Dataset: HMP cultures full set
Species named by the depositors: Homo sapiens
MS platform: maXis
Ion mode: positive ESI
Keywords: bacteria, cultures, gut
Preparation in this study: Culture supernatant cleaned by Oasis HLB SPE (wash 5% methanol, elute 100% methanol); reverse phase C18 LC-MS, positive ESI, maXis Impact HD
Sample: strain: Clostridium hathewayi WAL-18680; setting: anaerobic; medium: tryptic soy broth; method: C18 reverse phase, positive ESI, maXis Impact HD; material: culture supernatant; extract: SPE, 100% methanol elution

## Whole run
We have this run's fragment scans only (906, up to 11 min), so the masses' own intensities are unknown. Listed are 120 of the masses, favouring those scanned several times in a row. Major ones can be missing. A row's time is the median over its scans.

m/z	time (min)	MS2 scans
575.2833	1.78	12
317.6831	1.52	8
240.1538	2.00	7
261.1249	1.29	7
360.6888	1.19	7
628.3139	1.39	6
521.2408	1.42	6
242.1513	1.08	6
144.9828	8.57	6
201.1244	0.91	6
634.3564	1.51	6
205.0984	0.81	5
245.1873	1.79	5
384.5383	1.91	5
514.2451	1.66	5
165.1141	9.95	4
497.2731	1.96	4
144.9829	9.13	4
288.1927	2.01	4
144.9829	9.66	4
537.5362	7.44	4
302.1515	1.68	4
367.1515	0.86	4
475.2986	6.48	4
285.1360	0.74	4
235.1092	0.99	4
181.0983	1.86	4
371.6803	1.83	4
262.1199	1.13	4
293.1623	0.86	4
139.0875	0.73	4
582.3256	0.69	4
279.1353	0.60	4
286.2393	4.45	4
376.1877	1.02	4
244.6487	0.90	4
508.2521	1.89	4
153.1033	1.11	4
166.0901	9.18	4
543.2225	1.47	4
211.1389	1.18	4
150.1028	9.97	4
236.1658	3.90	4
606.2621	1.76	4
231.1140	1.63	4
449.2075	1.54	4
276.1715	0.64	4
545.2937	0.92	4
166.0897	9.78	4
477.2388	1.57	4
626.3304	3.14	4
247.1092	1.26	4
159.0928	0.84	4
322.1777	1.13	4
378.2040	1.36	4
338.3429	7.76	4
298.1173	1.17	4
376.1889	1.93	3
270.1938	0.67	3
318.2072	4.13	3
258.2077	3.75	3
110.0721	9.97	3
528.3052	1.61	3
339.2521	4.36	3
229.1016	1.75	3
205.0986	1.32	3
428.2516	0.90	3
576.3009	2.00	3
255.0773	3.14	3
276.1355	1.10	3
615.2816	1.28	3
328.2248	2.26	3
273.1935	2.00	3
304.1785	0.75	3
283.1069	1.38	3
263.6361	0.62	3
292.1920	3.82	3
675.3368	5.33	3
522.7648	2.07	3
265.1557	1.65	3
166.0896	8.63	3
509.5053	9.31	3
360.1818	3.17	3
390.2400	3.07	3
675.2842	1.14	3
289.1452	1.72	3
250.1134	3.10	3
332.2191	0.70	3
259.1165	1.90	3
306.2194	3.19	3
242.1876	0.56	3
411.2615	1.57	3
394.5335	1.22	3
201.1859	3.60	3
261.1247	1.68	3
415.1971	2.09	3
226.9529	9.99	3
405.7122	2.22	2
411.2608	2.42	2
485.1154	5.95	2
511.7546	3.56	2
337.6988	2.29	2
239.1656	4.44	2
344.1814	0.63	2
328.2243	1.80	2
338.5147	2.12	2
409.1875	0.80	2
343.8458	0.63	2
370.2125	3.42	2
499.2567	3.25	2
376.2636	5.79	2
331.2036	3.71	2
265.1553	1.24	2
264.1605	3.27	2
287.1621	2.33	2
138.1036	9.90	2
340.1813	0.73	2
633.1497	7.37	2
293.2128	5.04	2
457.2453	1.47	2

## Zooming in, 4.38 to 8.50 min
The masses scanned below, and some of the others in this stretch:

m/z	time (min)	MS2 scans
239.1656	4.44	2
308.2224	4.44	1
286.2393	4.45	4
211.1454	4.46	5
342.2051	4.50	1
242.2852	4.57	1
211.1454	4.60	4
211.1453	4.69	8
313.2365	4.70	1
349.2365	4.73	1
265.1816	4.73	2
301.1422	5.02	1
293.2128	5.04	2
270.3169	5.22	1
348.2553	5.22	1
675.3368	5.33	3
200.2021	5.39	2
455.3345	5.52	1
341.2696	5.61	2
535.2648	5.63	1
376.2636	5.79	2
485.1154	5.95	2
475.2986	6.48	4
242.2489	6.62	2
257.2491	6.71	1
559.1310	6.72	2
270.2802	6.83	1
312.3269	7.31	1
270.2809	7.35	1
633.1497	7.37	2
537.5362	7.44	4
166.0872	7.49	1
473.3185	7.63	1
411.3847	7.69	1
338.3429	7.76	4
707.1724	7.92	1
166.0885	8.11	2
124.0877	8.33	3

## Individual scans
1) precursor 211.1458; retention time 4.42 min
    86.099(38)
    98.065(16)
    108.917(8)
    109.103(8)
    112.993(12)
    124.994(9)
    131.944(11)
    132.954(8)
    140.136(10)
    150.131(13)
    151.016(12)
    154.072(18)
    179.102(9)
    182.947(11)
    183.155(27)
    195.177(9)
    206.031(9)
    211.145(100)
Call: The ion is C11H19N2O2+. This scan alone may not settle the call. Some main peaks are unassigned, so the spectrum may be mixed.

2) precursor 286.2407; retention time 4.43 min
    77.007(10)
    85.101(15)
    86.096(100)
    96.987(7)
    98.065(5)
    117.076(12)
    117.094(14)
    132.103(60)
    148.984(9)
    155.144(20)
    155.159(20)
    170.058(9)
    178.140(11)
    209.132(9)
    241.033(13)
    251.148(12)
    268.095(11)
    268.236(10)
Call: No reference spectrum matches. No formula scored well. Low-mass fragments fit 86.096 C5H12N+, 85.101 C6H13+. Commonly read as 86.096 (leucine or isoleucine immonium), though other structures fit.

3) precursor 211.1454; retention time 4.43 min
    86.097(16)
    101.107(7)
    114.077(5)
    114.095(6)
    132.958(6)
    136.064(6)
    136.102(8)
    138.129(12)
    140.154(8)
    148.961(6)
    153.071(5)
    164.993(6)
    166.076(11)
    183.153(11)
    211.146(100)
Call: Tentatively Cyclo(proline-leucine), CC(C)CC1NC(=O)C2CCCN2C1=O or a related isomer (C11H18N2O2, [M+H]+).

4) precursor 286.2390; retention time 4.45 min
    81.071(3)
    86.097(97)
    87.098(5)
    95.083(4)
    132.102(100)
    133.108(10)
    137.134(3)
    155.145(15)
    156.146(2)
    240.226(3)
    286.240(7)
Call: C16H32NO3+; most likely C16H31NO3 as [M+H]+. No structure assigned. This scan alone may not settle the call. Estimated probability 0.90.
Chance of each structure for C16H31NO3 [M+H]+:
- 0.19 2-(decanoylamino)hexanoic acid, CCCCCCCCCC(=O)NC(CCCC)C(=O)O
- 0.19 Leu-C10:0, CCCCCCCCCC(=O)NC(CC(C)C)C(=O)O
- 0.62 other
Annotated peaks:
- 286.240 C16H32NO3+ precursor
- 132.102 C6H14NO2+
- 86.097 C5H12N+

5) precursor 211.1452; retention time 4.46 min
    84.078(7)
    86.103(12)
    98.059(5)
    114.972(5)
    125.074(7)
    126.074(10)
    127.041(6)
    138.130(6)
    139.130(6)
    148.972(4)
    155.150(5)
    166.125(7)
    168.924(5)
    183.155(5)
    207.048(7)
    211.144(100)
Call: C11H19N2O2+; most likely C11H18N2O2 as [M+H]+. No structure assigned.

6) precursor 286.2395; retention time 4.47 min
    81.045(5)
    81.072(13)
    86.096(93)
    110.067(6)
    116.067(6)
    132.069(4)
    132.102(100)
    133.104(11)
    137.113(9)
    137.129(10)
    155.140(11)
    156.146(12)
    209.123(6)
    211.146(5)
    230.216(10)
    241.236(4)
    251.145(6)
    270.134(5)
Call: C16H32NO3+; most likely C16H31NO3 as [M+H]+. No structure assigned. This scan alone may not settle the call. Estimated probability 0.90.
Chance of each structure for C16H31NO3 [M+H]+:
- 0.19 2-(decanoylamino)hexanoic acid, CCCCCCCCCC(=O)NC(CCCC)C(=O)O
- 0.19 Leu-C10:0, CCCCCCCCCC(=O)NC(CC(C)C)C(=O)O
- 0.62 other
Annotated peaks:
- 132.102 C6H14NO2+
- 86.096 C5H12N+

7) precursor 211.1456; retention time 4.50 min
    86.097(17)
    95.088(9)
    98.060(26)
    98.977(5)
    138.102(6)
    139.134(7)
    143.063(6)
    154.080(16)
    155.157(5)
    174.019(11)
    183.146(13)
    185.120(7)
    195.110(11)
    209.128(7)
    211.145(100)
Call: C11H19N2O2+; most likely C11H18N2O2 as [M+H]+. No structure assigned.

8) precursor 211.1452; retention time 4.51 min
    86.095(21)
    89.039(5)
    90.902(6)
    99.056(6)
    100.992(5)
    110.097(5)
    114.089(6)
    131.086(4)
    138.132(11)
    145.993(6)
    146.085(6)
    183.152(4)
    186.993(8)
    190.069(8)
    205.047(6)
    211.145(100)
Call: Tentative composition C11H19N2O2+.

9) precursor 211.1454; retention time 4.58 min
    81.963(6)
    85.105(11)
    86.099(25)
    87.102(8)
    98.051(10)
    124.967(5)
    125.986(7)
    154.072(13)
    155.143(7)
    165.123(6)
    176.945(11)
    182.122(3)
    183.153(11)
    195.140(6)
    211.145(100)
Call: The ion is C11H19N2O2+. This scan alone may not settle the call.

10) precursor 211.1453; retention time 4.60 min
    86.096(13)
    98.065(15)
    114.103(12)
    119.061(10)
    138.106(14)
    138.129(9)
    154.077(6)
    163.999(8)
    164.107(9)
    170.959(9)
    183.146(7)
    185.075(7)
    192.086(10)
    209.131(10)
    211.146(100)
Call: The ion is C11H19N2O2+.

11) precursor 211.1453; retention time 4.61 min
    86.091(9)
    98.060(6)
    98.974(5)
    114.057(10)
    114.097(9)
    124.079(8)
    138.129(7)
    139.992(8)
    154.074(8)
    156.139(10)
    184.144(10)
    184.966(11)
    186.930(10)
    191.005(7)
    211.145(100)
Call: C11H19N2O2+; most likely C11H18N2O2 as [M+H]+. No structure assigned.

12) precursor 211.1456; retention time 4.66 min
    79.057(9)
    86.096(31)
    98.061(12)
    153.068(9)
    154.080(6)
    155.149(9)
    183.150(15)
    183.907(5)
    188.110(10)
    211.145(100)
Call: C11H19N2O2+; most likely C11H18N2O2 as [M+H]+. No structure assigned. Estimated probability 0.74.
Chance of each structure for C11H18N2O2 [M+H]+:
- 0.35 Cyclo(proline-leucine), CC(C)CC1NC(=O)C2CCCN2C1=O
- 0.04 CCCCC1NC(=O)C2CCCN2C1=O
- 0.61 other
Annotated peaks:
- 211.145 C11H19N2O2+ precursor
- 183.150 C10H19N2O+
- 153.068 C7H9N2O2+
- 98.061 C5H8NO+
- 86.096 C5H12N+

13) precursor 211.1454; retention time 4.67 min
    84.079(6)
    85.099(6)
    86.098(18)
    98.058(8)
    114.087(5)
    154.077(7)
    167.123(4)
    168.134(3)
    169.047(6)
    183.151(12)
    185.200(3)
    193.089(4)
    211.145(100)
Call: Tentative composition C11H19N2O2+.

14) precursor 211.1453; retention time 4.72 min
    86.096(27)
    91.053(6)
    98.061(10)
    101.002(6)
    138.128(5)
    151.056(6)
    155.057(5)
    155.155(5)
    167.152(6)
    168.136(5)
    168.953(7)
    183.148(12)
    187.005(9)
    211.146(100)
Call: The ion is C11H19N2O2+.

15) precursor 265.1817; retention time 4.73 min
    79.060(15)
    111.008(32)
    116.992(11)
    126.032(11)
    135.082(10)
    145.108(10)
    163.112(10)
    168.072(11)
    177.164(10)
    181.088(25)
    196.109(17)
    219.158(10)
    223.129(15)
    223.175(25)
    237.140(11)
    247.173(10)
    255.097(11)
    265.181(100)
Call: Tentative composition C16H25O3+.

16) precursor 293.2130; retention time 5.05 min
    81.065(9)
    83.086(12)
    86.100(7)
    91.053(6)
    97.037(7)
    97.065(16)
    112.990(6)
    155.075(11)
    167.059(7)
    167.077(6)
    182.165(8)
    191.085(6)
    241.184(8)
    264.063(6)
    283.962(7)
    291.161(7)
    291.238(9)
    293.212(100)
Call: Tentative composition C18H29O3+.

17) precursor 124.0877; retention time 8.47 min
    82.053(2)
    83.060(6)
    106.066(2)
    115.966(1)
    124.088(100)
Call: The ion is C6H10N3+. Estimated probability 1.00.
Annotated peaks:
- 124.088 C6H10N3+ precursor
- 83.060 C4H7N2+

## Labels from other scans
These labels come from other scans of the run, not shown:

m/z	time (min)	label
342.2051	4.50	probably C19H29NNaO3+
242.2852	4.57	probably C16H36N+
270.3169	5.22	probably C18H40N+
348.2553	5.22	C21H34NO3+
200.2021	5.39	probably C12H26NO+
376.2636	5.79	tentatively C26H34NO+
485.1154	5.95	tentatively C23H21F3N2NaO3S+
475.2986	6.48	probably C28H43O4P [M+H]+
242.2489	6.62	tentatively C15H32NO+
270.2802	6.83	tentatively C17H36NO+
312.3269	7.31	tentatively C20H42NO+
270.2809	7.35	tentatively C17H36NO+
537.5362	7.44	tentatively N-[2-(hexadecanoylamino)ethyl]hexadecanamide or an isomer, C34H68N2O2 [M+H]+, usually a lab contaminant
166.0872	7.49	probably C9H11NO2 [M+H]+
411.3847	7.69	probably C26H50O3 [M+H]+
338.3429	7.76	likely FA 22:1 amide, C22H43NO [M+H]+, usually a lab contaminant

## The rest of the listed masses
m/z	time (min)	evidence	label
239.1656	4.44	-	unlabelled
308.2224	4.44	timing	probably [M+Na]+ of the molecule that gives 286.2393 (C16H31NO3)
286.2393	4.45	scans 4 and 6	probably C16H31NO3 [M+H]+
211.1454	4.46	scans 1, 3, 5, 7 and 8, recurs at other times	tentatively Cyclo(proline-leucine) or an isomer, C11H18N2O2 [M+H]+ (perhaps background, or a peak's tail)
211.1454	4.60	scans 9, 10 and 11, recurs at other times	probably C11H18N2O2 [M+H]+ (perhaps background, or a peak's tail)
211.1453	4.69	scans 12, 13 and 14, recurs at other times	probably C11H18N2O2 [M+H]+ (perhaps background, or a peak's tail)
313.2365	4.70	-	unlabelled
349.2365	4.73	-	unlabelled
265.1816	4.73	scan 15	tentatively C16H25O3+
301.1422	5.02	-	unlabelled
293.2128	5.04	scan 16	tentatively C18H29O3+
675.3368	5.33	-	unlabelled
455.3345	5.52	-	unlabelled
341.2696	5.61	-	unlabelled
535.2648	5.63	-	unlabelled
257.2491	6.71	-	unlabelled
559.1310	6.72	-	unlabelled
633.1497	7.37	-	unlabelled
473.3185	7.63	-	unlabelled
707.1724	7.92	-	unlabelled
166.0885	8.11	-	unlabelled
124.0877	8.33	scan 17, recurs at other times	C6H10N3+ (perhaps background, or a peak's tail)

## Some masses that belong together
- At 4.45 min, 2 masses probably come from one molecule, C16H31NO3: 286.2393 [M+H]+ and 308.2224 [M+Na]+.